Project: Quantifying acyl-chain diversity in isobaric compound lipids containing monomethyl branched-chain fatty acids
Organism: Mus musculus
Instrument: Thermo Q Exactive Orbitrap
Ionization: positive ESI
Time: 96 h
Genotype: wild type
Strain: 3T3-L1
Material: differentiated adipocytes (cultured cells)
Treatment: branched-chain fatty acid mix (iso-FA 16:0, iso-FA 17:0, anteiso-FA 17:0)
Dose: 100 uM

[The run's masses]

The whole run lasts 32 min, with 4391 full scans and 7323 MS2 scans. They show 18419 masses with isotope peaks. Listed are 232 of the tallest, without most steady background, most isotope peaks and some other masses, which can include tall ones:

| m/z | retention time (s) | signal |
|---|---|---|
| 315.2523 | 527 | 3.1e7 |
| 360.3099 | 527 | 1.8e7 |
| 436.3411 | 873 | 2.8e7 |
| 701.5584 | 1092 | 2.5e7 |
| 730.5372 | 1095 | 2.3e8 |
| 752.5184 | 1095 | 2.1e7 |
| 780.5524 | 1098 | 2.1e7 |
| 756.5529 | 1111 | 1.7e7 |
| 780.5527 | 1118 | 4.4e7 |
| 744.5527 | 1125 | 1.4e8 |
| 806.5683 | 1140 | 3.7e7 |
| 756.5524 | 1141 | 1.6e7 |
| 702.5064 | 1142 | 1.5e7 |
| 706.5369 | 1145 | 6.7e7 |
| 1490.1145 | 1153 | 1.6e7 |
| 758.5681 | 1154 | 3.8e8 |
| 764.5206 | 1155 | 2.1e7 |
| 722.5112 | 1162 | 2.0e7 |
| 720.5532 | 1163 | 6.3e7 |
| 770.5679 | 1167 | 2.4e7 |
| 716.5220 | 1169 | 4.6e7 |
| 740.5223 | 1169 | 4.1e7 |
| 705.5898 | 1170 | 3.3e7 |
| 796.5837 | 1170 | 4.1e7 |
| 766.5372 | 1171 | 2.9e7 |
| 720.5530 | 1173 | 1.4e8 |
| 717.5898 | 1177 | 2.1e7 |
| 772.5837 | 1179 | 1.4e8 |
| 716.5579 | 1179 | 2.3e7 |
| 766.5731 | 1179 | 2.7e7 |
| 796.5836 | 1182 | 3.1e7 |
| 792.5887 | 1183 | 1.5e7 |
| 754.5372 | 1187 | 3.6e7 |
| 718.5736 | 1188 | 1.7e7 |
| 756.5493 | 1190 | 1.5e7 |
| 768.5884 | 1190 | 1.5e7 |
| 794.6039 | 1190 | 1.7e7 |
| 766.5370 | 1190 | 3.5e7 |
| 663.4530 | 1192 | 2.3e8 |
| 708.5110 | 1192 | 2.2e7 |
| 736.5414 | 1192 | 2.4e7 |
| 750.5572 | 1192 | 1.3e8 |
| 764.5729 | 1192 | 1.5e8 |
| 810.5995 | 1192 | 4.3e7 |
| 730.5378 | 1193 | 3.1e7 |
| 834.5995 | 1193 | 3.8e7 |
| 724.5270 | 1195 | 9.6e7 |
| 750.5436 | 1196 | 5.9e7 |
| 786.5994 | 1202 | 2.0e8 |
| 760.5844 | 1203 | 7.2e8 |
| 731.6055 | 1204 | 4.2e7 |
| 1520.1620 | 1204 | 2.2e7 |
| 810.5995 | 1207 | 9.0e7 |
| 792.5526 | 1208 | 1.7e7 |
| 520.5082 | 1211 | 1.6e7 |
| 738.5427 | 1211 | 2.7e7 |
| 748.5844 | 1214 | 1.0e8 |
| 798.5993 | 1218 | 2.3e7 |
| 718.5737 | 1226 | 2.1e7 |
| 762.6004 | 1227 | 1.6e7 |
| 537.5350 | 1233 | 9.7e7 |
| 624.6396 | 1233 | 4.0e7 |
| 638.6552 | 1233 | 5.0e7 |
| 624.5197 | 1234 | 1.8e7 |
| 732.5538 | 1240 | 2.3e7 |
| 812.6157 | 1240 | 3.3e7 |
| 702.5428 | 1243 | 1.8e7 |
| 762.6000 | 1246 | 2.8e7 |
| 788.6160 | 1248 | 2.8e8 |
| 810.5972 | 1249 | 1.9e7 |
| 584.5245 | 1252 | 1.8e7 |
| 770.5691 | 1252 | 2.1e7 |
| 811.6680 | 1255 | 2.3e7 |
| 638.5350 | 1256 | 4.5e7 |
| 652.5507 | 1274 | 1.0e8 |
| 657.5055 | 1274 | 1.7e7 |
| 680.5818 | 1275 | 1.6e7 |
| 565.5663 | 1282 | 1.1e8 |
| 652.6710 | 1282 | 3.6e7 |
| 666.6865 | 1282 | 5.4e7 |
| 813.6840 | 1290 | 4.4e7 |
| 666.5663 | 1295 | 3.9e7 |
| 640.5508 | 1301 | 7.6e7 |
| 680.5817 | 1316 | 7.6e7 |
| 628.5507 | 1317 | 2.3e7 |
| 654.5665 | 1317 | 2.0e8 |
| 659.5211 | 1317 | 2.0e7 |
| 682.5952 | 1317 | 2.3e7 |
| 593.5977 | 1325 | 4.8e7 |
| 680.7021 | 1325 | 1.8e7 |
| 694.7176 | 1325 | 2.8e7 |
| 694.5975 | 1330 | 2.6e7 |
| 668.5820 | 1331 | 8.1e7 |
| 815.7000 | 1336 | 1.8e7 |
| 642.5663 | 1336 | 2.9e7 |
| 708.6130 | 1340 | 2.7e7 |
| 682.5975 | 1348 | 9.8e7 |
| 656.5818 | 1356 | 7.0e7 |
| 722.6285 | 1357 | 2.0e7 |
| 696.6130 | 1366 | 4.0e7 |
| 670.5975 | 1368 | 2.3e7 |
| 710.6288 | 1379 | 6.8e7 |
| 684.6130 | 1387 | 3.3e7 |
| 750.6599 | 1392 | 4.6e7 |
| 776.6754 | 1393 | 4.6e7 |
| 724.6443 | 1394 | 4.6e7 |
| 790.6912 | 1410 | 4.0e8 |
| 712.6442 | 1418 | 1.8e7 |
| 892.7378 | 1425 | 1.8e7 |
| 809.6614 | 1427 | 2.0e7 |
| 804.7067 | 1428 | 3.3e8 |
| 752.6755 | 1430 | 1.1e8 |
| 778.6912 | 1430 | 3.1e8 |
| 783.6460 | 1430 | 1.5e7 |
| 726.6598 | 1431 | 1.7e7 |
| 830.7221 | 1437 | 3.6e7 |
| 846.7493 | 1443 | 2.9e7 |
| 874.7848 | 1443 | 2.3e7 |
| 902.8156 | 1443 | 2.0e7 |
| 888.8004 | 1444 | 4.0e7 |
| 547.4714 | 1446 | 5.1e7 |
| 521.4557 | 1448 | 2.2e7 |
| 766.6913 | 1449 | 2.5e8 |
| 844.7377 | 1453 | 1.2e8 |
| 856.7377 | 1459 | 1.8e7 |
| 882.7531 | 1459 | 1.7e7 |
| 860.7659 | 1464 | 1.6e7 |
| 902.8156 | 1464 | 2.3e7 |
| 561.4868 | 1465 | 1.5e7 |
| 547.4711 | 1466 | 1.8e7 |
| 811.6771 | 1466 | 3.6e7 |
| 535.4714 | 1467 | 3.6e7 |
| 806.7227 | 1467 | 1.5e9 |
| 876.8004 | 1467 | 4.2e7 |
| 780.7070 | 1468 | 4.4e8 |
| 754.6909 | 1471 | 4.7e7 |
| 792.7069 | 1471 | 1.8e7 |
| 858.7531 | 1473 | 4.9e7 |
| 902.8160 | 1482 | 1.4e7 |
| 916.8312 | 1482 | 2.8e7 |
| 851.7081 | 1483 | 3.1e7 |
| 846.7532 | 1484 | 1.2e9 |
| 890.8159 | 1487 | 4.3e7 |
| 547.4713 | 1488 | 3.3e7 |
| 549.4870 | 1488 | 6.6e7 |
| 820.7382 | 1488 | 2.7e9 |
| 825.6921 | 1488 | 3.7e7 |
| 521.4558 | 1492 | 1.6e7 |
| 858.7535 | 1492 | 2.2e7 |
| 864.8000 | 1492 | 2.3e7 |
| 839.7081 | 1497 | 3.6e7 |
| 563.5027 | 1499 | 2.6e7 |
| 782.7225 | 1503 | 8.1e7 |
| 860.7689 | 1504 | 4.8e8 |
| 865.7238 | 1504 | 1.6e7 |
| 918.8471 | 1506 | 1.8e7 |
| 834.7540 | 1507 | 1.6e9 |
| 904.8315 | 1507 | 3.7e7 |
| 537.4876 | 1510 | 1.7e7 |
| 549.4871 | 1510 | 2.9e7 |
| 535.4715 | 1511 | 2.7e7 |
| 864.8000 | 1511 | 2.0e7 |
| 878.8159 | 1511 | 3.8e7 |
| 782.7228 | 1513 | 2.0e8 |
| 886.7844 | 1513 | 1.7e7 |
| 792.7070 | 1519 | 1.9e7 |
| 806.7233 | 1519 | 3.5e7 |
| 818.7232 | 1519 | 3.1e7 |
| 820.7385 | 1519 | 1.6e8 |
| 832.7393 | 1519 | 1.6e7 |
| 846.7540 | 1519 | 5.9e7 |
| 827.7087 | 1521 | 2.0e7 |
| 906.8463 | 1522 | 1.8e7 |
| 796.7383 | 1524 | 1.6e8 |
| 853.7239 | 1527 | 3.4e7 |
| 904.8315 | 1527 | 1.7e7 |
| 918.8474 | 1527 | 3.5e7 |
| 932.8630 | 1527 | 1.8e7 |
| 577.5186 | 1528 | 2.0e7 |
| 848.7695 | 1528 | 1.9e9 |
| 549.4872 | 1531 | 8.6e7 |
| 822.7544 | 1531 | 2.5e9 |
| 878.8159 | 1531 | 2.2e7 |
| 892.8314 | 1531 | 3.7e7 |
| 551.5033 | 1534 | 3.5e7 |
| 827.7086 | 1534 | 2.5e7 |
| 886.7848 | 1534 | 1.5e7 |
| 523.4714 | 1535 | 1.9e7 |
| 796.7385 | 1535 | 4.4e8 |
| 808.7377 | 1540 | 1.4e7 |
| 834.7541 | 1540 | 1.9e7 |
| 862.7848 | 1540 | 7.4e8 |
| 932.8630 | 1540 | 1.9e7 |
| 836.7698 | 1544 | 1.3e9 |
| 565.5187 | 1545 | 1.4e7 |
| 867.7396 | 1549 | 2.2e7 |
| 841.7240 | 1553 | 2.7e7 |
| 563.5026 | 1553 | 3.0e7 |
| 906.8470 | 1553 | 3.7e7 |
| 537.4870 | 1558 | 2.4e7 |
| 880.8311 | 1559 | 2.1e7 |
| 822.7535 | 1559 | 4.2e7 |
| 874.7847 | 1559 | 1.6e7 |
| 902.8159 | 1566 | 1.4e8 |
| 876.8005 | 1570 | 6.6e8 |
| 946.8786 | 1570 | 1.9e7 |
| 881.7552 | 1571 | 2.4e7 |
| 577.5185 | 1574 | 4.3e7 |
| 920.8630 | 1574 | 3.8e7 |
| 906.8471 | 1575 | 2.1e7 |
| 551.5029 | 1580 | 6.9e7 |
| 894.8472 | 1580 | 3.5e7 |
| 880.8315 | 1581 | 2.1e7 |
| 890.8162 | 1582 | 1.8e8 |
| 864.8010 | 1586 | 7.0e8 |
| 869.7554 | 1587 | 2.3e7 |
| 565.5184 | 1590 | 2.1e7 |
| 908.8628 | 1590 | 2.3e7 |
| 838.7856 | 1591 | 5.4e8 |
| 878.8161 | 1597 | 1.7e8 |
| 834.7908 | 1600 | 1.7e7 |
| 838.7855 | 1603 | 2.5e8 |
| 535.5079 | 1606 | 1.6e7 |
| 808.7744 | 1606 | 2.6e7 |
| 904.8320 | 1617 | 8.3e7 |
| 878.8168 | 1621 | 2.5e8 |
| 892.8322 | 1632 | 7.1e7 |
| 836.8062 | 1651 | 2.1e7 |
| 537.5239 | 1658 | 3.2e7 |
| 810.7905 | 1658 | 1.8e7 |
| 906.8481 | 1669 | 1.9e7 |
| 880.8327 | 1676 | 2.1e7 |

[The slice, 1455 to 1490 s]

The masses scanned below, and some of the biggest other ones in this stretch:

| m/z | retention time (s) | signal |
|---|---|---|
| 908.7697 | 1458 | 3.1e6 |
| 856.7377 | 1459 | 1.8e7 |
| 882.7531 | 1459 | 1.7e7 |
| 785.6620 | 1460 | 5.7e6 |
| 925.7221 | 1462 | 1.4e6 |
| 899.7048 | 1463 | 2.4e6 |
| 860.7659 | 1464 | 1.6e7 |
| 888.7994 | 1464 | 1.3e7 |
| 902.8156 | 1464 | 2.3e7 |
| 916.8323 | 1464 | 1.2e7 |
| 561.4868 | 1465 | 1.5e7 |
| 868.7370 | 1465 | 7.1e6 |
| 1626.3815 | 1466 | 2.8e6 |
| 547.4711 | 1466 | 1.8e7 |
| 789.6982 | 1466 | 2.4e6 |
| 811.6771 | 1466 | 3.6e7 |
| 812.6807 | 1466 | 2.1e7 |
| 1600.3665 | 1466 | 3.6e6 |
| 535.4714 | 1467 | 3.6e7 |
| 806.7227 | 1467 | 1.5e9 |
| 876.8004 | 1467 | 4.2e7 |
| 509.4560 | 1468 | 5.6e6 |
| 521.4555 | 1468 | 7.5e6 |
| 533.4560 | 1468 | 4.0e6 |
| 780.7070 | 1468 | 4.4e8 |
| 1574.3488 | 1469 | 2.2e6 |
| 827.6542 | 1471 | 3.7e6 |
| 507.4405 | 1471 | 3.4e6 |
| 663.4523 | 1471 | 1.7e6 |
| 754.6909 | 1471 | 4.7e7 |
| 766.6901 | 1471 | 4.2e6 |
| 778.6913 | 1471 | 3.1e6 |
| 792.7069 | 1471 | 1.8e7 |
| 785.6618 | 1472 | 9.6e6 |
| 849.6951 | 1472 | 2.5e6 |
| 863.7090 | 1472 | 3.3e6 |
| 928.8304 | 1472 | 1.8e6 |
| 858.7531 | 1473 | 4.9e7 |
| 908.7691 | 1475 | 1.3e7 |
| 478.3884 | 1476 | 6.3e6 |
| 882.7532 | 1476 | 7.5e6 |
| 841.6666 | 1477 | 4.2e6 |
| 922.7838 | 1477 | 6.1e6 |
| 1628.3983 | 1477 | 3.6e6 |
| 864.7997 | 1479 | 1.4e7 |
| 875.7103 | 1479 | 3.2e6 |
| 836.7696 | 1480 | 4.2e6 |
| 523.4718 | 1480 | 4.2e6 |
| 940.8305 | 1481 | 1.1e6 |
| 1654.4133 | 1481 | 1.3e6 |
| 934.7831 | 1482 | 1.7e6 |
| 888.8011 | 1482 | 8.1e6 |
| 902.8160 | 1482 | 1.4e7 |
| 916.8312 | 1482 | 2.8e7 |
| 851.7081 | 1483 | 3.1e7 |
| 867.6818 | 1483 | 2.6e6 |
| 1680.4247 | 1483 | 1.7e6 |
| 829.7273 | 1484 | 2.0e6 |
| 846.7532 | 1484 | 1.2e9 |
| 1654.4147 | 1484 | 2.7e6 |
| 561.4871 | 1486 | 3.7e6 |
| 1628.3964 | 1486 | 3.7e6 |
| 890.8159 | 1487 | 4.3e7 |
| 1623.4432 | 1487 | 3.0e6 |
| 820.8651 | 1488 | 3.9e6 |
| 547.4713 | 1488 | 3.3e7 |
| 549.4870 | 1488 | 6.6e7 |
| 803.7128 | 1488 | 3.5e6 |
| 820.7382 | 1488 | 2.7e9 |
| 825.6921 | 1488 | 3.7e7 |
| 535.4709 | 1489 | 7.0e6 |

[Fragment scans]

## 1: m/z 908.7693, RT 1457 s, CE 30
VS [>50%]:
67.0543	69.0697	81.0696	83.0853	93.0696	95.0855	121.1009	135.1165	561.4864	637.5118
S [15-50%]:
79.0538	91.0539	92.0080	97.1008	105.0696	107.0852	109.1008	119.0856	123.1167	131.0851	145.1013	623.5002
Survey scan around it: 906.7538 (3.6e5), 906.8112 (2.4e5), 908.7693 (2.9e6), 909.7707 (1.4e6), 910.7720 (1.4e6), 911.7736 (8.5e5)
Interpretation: Tentative composition C58H102NO6+.
Fragment ions: 67.0543 C5H7+; 69.0697 C5H9+; 79.0538 C6H7+; 81.0696 C6H9+; 83.0853 C6H11+; 91.0539 C7H7+; 93.0696 C7H9+; 95.0855 C7H11+; 97.1008 C7H13+; 105.0696 C8H9+; 107.0852 C8H11+; 109.1008 C8H13+; 119.0856 C9H11+; 121.1009 C9H13+; 123.1167 C9H15+; 131.0851 C10H11+; 135.1165 C10H15+; 145.1013 C11H13+; 561.4864 C36H65O4+; 623.5002 C41H67O4+

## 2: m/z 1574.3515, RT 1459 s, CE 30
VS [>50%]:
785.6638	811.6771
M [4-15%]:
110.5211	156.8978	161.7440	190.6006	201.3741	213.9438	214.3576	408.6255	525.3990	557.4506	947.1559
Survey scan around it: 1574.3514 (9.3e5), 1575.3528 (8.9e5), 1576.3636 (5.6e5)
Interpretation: Tentative composition C100H181O12+. This ion alone may not settle the call. Much of the strong signal is not assigned to this ion.

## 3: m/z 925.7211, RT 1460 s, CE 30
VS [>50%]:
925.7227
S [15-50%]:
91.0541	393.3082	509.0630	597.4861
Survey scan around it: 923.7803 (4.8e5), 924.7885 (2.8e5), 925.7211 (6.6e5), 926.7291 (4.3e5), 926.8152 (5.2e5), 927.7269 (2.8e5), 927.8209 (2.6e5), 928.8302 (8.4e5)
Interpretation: Tentative composition C59H98NaO6+. This ion alone may not settle the call.

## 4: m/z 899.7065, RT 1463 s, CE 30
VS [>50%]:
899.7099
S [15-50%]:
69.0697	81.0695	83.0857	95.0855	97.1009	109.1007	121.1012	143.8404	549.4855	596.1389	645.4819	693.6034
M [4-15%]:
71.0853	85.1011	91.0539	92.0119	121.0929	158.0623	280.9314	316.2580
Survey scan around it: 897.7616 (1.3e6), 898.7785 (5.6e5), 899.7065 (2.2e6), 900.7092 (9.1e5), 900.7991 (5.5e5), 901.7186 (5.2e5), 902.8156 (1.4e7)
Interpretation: Ion C57H96NaO6+, likely [M+Na]+ of C57H96O6; structure open. (p = 0.89). Class: Glycerolipids. A better scan would help confirm this.
Fragment ions: 69.0697 C5H9+; 71.0853 C5H11+; 81.0695 C6H9+; 83.0857 C6H11+; 85.1011 C6H13+; 91.0539 C7H7+; 95.0855 C7H11+; 97.1009 C7H13+; 109.1007 C8H13+; 121.1012 C9H13+; 645.4819 C41H66NaO4+; 693.6034 C43H81O6+; 899.7099 C57H96NaO6+ (precursor)

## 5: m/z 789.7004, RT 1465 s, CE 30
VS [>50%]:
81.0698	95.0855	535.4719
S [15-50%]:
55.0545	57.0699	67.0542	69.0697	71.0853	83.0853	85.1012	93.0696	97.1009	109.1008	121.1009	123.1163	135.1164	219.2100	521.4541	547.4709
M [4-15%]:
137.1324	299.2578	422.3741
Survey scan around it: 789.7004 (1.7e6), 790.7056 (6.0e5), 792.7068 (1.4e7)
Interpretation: Low-mass fragments fit 137.1324 C10H17+, 135.1164 C10H15+, 123.1163 C9H15+, 121.1009 C9H13+, 109.1008 C8H13+, 97.1009 C7H13+, 95.0855 C7H11+, 93.0696 C7H9+, 85.1012 C6H13+, 83.0853 C6H11+, 81.0698 C6H9+, 71.0853 C5H11+, 69.0697 C5H9+, 67.0542 C5H7+, 57.0699 C4H9+, 55.0545 C4H7+. No formula scored well. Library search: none.

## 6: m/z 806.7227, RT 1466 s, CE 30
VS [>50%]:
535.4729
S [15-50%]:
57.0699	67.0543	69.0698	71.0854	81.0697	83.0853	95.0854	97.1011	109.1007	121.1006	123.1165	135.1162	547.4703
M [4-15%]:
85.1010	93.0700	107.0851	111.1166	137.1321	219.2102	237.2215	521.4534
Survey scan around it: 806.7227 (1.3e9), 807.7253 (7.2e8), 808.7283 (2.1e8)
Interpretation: Lipid: TG 47:2 (C50H92O6, [M+NH4]+).
Fragment ions: 57.0699 C4H9+; 67.0543 C5H7+; 69.0698 C5H9+; 71.0854 C5H11+; 81.0697 C6H9+; 83.0853 C6H11+; 85.1010 C6H13+; 93.0700 C7H9+; 95.0854 C7H11+; 97.1011 C7H13+; 107.0851 C8H11+; 109.1007 C8H13+; 111.1166 C8H15+; 121.1006 C9H13+; 123.1165 C9H15+; 135.1162 C10H15+; 137.1321 C10H17+; 219.2102 C16H27+; 237.2215 C16H29O+; 521.4534 C33H61O4+; 547.4703 C35H63O4+

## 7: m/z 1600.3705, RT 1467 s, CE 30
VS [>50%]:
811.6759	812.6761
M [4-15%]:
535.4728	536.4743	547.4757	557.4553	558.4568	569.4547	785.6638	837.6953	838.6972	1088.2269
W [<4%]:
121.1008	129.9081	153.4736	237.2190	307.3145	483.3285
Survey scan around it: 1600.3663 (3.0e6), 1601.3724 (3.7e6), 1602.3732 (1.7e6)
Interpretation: Appears at about the same time as scan 6, and the two masses fit one molecule, C50H92O6, as [M+NH4]+ there and [2M+Na]+ here. That would make the ion C100H184NaO12+.

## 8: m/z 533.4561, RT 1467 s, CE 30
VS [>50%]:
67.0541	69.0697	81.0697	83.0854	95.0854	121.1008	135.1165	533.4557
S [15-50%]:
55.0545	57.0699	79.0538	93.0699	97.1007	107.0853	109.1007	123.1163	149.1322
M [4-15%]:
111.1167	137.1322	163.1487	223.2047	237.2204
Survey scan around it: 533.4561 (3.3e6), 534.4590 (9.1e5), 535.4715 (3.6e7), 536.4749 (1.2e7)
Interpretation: Tentative composition C34H61O4+. (p = 0.74).
Fragment ions: 55.0545 C4H7+; 57.0699 C4H9+; 67.0541 C5H7+; 69.0697 C5H9+; 79.0538 C6H7+; 81.0697 C6H9+; 83.0854 C6H11+; 93.0699 C7H9+; 95.0854 C7H11+; 97.1007 C7H13+; 107.0853 C8H11+; 109.1007 C8H13+; 111.1167 C8H15+; 121.1008 C9H13+; 123.1163 C9H15+; 135.1165 C10H15+; 137.1322 C10H17+; 149.1322 C11H17+; 163.1487 C12H19+; 223.2047 C15H27O+; 237.2204 C16H29O+; 533.4557 C34H61O4+ (precursor)

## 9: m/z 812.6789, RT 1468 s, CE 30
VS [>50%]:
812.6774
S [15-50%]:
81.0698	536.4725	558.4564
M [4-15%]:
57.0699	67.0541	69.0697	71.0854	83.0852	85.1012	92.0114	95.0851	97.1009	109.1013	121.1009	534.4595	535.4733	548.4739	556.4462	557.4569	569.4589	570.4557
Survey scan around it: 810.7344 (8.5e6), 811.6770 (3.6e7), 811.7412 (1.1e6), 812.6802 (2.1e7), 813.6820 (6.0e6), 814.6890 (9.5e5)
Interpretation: Ion formula C50H92NaO6+; adduct and structure open. (p = 0.96) Class: Glycerolipids. The selected precursor is its M+1 isotope peak.

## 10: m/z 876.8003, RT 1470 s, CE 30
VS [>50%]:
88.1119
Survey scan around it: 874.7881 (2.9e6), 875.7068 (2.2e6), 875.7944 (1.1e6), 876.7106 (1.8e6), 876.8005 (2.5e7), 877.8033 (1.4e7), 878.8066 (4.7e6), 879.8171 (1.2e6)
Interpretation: Tentative composition C55H106NO6+. A better scan would help confirm this. (p = 0.84)

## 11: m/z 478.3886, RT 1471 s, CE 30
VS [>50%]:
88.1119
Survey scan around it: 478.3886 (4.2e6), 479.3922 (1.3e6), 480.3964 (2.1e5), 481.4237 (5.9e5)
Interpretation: Tentative composition C29H52NO4+. (p = 0.82). Class: Steroids and steroid derivatives. A better scan would help confirm this.
Fragment ions: 88.1119 C5H14N+

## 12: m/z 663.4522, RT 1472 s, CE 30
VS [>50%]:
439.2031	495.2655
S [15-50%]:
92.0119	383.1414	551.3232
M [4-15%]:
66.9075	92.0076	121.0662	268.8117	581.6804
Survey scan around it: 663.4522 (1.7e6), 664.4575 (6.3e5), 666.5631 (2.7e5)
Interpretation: Tentatively Tris(2,4-di-tert-butylphenyl)phosphate, CC(C)(C)c1ccc(OP(=O)(Oc2ccc(C(C)(C)C)cc2C(C)(C)C)Oc2ccc(C(C)(C)C)cc2C(C)(C)C)c(C(C)(C)C)c1 (C42H63O4P, [M+H]+). (p = 0.62). Class: Organic phosphoric acids and derivatives. A better scan would help confirm this.
Fragment ions: 439.2031 C26H32O4P+; 495.2655 C30H40O4P+
Candidates for C42H63O4P [M+H]+, with the chance of each: Tris(2,4-di-tert-butylphenyl)phosphate, CC(C)(C)c1ccc(OP(=O)(Oc2ccc(C(C)(C)C)cc2C(C)(C)C)Oc2ccc(C(C)(C)C)cc2C(C)(C)C)c(C(C)(C)C)c1: 0.62; none of these: 0.38

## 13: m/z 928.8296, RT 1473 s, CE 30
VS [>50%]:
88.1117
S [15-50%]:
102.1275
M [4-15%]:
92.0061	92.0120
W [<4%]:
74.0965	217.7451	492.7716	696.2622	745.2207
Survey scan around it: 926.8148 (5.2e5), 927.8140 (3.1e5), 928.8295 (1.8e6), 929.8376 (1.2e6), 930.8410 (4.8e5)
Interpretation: Tentative composition C59H110NO6+. A better scan would help confirm this. (p = 0.78)

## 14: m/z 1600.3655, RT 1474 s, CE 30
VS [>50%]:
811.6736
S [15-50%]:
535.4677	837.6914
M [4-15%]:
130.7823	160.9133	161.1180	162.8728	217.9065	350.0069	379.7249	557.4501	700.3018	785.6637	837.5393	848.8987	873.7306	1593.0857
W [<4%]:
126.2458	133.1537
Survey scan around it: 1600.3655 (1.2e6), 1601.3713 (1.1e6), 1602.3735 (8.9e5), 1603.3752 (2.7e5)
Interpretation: Comes out with scan 6, and the two masses fit one molecule, C50H92O6, as [M+NH4]+ there and [2M+Na]+ here. So this ion is probably C100H184NaO12+.

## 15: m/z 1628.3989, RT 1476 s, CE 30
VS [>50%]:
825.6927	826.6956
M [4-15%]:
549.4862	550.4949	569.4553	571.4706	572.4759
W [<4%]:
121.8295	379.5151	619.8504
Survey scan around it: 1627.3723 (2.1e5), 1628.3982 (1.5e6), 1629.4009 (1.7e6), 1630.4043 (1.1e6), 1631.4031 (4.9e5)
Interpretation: Ion formula C102H188NaO12+; adduct and structure open. This ion alone may not settle the call. Much of the strong signal is not assigned to this ion.

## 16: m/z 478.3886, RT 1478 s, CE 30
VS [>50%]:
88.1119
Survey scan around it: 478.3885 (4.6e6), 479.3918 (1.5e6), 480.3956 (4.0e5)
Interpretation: Ion formula C29H52NO4+; adduct and structure open. (p = 0.91). Class: Steroids and steroid derivatives. A better scan would help confirm this.
Fragment ions: 88.1119 C5H14N+

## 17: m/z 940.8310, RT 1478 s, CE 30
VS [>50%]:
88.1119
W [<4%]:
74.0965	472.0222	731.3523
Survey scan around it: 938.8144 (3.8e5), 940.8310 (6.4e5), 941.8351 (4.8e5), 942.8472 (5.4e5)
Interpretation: Tentative composition C60H110NO6+. (p = 0.81)

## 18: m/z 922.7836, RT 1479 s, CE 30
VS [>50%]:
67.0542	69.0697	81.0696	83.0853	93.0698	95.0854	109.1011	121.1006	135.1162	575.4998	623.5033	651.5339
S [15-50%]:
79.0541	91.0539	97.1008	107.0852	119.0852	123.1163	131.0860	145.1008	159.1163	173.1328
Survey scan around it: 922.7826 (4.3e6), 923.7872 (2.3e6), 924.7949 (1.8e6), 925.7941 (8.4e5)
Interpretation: Ion formula C59H104NO6+; adduct and structure open. (p = 0.99). Class: Glycerolipids.
Fragment ions: 67.0542 C5H7+; 69.0697 C5H9+; 79.0541 C6H7+; 81.0696 C6H9+; 83.0853 C6H11+; 91.0539 C7H7+; 93.0698 C7H9+; 95.0854 C7H11+; 97.1008 C7H13+; 107.0852 C8H11+; 109.1011 C8H13+; 119.0852 C9H11+; 121.1006 C9H13+; 123.1163 C9H15+; 131.0860 C10H11+; 135.1162 C10H15+; 145.1008 C11H13+; 159.1163 C12H15+; 173.1328 C13H17+; 575.4998 C37H67O4+; 623.5033 C41H67O4+; 651.5339 C43H71O4+

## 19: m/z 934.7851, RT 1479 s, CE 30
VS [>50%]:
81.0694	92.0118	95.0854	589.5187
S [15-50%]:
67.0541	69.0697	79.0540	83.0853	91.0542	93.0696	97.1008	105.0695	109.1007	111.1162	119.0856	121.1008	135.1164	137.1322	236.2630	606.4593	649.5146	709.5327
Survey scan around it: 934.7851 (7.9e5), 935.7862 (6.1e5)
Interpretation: Ion C60H104NO6+, likely [M+NH4]+ of C60H100O6; structure open. (p = 0.98).
Fragment ions: 67.0541 C5H7+; 69.0697 C5H9+; 79.0540 C6H7+; 81.0694 C6H9+; 83.0853 C6H11+; 91.0542 C7H7+; 93.0696 C7H9+; 95.0854 C7H11+; 97.1008 C7H13+; 105.0695 C8H9+; 109.1007 C8H13+; 111.1162 C8H15+; 119.0856 C9H11+; 121.1008 C9H13+; 135.1164 C10H15+; 137.1322 C10H17+; 589.5187 C38H69O4+

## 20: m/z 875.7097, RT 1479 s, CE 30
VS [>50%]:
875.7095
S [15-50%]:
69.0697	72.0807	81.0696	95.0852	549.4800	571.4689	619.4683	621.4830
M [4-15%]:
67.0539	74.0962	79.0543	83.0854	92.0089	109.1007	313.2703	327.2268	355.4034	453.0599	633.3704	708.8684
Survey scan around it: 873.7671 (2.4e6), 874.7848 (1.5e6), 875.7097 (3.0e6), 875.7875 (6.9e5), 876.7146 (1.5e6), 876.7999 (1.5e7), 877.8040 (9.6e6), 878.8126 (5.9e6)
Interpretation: Ion C55H96NaO6+, likely [M+Na]+ of C55H96O6; structure open. (p = 0.89). Class: Glycerolipids. A better scan would help confirm this.
Fragment ions: 67.0539 C5H7+; 69.0697 C5H9+; 79.0543 C6H7+; 81.0696 C6H9+; 83.0854 C6H11+; 95.0852 C7H11+; 109.1007 C8H13+; 619.4683 C39H64NaO4+; 621.4830 C39H66NaO4+; 875.7095 C55H96NaO6+ (precursor)

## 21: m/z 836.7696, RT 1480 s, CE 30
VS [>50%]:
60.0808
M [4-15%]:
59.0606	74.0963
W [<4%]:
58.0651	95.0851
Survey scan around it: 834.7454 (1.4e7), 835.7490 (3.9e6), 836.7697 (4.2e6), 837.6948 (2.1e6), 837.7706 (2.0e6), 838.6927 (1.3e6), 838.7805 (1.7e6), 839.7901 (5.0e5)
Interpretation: Tentative composition C52H102NO6+. (p = 0.81).
Fragment ions: 60.0808 C3H10N+; 74.0963 C4H12N+

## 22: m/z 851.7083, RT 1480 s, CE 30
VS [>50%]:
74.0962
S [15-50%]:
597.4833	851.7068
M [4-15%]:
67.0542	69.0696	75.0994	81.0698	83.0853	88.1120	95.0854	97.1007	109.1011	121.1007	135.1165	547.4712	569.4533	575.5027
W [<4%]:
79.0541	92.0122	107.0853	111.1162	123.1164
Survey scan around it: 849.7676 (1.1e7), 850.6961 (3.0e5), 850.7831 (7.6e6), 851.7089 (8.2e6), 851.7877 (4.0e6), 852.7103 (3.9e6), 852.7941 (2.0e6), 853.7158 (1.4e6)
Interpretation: Tentative composition C53H96NaO6+. Much of the strong signal is not assigned to this ion.

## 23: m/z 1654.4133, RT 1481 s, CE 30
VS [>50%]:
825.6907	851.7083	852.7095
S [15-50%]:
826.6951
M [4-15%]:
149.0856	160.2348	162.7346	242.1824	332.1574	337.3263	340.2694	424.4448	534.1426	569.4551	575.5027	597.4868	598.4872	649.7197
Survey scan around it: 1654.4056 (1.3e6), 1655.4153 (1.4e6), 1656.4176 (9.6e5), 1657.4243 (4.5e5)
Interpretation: Tentative composition C106H189O12+. This ion alone may not settle the call. Much of the strong signal is not assigned to this ion.

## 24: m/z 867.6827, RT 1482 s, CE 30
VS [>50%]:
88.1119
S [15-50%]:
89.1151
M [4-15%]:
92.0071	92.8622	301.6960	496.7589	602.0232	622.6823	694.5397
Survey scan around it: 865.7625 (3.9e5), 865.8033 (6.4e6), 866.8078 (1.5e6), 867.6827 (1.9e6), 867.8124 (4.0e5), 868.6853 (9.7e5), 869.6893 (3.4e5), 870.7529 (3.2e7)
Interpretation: Comes out with scan 22, and together they fit one molecule, C53H96O6, as [M+Na]+ there and [M+K]+ here. That would make the ion C53H96KO6+.

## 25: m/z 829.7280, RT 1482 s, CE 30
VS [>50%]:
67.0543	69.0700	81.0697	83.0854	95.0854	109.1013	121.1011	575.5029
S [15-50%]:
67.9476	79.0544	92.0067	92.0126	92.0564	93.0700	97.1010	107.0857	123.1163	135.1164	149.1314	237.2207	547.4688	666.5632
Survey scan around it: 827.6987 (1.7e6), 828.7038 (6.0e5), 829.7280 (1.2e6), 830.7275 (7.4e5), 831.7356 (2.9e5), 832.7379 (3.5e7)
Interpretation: Elutes with scan 22, and together they fit one molecule, C53H96O6, as [M+Na]+ there and [M+H]+ here. The ion is then C53H97O6+.
Fragment ions: 67.0543 C5H7+; 69.0700 C5H9+; 79.0544 C6H7+; 81.0697 C6H9+; 83.0854 C6H11+; 93.0700 C7H9+; 95.0854 C7H11+; 97.1010 C7H13+; 107.0857 C8H11+; 109.1013 C8H13+; 121.1011 C9H13+; 123.1163 C9H15+; 135.1164 C10H15+; 149.1314 C11H17+; 237.2207 C16H29O+; 547.4688 C35H63O4+; 575.5029 C37H67O4+

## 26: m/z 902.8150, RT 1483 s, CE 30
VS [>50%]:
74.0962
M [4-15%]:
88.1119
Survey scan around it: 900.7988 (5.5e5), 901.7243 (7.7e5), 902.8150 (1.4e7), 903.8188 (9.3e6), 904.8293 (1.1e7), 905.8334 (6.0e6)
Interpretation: Ion formula C57H108NO6+; adduct and structure open. (p = 0.98)

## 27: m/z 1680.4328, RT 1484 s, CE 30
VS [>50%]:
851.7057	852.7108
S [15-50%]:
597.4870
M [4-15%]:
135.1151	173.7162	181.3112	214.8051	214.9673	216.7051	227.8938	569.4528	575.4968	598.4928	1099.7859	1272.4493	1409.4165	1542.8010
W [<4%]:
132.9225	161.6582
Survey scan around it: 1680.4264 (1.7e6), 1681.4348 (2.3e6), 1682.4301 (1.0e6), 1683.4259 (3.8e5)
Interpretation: Elutes with scan 25, and together they fit one molecule, C53H96O6, as [M+H]+ there and [2M+Na]+ here. The ion is then C106H192NaO12+.

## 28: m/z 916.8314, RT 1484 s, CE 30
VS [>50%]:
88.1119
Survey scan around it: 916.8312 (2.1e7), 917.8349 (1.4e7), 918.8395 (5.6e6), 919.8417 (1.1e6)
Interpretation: Tentative composition C58H110NO6+. A better scan would help confirm this. (p = 0.82)

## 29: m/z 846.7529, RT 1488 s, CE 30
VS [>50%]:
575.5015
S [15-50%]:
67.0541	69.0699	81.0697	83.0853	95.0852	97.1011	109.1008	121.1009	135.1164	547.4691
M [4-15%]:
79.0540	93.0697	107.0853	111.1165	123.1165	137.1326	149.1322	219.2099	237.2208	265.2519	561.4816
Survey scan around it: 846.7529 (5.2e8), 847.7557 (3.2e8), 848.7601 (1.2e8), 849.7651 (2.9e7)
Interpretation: Comes out with scan 25, and the two masses fit one molecule, C53H96O6, as [M+H]+ there and [M+NH4]+ here. Lipid: TG 50:3 (C53H96O6, [M+NH4]+).
Fragment ions: 67.0541 C5H7+; 69.0699 C5H9+; 79.0540 C6H7+; 81.0697 C6H9+; 83.0853 C6H11+; 93.0697 C7H9+; 95.0852 C7H11+; 97.1011 C7H13+; 107.0853 C8H11+; 109.1008 C8H13+; 111.1165 C8H15+; 121.1009 C9H13+; 123.1165 C9H15+; 135.1164 C10H15+; 137.1326 C10H17+; 149.1322 C11H17+; 219.2099 C16H27+; 237.2208 C16H29O+; 265.2519 C18H33O+; 547.4691 C35H63O4+; 575.5015 C37H67O4+

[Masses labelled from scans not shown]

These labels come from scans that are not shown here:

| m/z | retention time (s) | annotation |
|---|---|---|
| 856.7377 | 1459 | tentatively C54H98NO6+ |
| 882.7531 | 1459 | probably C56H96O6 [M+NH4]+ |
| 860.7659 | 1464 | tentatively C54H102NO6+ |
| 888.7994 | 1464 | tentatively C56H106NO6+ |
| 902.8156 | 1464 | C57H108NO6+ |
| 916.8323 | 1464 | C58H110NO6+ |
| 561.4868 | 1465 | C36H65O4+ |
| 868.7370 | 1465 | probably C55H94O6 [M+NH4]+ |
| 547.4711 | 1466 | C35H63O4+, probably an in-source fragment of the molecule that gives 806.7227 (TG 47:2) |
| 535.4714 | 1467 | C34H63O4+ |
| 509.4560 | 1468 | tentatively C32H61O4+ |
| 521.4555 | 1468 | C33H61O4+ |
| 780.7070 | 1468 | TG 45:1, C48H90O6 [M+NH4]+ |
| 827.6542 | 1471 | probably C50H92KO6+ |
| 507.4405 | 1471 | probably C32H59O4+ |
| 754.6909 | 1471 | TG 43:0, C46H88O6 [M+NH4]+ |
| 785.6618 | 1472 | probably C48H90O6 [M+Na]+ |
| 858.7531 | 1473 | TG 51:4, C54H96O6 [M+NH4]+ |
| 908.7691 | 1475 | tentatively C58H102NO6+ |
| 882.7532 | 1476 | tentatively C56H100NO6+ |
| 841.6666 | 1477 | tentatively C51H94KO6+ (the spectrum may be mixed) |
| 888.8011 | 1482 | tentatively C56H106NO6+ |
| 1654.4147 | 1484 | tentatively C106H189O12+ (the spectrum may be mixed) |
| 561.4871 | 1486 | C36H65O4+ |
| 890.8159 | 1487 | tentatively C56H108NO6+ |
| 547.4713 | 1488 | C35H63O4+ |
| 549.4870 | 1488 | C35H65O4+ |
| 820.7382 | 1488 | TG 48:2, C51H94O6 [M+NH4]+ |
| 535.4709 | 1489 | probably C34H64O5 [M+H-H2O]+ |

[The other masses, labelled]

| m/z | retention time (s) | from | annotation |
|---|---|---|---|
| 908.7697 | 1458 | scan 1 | tentatively C58H102NO6+ |
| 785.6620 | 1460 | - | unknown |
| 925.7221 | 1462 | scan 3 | tentatively C59H98NaO6+ |
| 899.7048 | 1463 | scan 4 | probably C57H96O6 [M+Na]+ |
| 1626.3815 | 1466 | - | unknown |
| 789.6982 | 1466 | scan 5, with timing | probably [M+H]+ of the molecule that gives 806.7227 (TG 47:2) |
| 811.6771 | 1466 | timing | probably [M+Na]+ of the molecule that gives 806.7227 (TG 47:2) |
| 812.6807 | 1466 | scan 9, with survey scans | probably an isotope peak of 811.6771 |
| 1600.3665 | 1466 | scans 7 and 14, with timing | probably [2M+Na]+ of the molecule that gives 806.7227 (TG 47:2) |
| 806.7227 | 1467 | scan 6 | TG 47:2, C50H92O6 [M+NH4]+ |
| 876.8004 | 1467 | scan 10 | tentatively C55H106NO6+ |
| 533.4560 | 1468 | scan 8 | tentatively C34H61O4+ |
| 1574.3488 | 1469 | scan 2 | tentatively C100H181O12+ (the spectrum may be mixed) |
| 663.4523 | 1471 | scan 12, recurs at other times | tentatively Tris(2,4-di-tert-butylphenyl)phosphate, C42H63O4P [M+H]+, usually a lab contaminant (perhaps background, or a peak's tail) |
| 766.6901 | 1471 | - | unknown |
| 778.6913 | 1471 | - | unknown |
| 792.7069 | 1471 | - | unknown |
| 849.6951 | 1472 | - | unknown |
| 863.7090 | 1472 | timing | probably [M+Na]+ of the molecule that gives 858.7531 (TG 51:4) |
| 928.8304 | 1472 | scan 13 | tentatively C59H110NO6+ |
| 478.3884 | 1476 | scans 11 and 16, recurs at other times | tentatively C29H52NO4+ (perhaps background, or a peak's tail) |
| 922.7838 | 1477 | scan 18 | C59H104NO6+ |
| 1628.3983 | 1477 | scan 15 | probably C102H188NaO12+ (the spectrum may be mixed) |
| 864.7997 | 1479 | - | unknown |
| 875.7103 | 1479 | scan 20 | probably C55H96O6 [M+Na]+ |
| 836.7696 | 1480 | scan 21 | tentatively C52H102NO6+ |
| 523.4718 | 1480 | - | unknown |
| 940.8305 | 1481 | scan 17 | tentatively C60H110NO6+ |
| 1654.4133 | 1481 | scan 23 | tentatively C106H189O12+ (the spectrum may be mixed) |
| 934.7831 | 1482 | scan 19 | probably C60H100O6 [M+NH4]+ |
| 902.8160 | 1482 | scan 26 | C57H108NO6+ |
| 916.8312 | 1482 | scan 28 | tentatively C58H110NO6+ |
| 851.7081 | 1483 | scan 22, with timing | probably [M+Na]+ of the molecule that gives 846.7532 (TG 50:3) |
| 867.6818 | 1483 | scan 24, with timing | probably [M+K]+ of the molecule that gives 846.7532 (TG 50:3) |
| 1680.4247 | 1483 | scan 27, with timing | probably [2M+Na]+ of the molecule that gives 846.7532 (TG 50:3) |
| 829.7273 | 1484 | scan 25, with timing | probably [M+H]+ of the molecule that gives 846.7532 (TG 50:3) |
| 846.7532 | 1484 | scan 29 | TG 50:3, C53H96O6 [M+NH4]+ |
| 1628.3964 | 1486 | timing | probably [2M+Na]+ of the molecule that gives 820.7382 (TG 48:2) |
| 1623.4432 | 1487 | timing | probably [2M+NH4]+ of the molecule that gives 820.7382 (TG 48:2) |
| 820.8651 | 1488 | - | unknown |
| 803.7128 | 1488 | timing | probably [M+H]+ of the molecule that gives 820.7382 (TG 48:2) |
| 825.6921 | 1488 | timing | probably [M+Na]+ of the molecule that gives 820.7382 (TG 48:2) |

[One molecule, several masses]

- At 1467 s, 5 masses probably come from one molecule, TG 47:2 (C50H92O6): 806.7227 [M+NH4]+, 789.6982 [M+H]+, 811.6771 [M+Na]+, 1600.3665 [2M+Na]+ and 547.4711 fragment.
- At 1473 s, 2 masses probably come from one molecule, TG 51:4 (C54H96O6): 858.7531 [M+NH4]+ and 863.7090 [M+Na]+.
- At 1484 s, 5 masses probably come from one molecule, TG 50:3 (C53H96O6): 846.7532 [M+NH4]+, 829.7273 [M+H]+, 851.7081 [M+Na]+, 867.6818 [M+K]+ and 1680.4247 [2M+Na]+.
- At 1488 s, 5 masses probably come from one molecule, TG 48:2 (C51H94O6): 820.7382 [M+NH4]+, 803.7128 [M+H]+, 825.6921 [M+Na]+, 1628.3964 [2M+Na]+ and 1623.4432 [2M+NH4]+.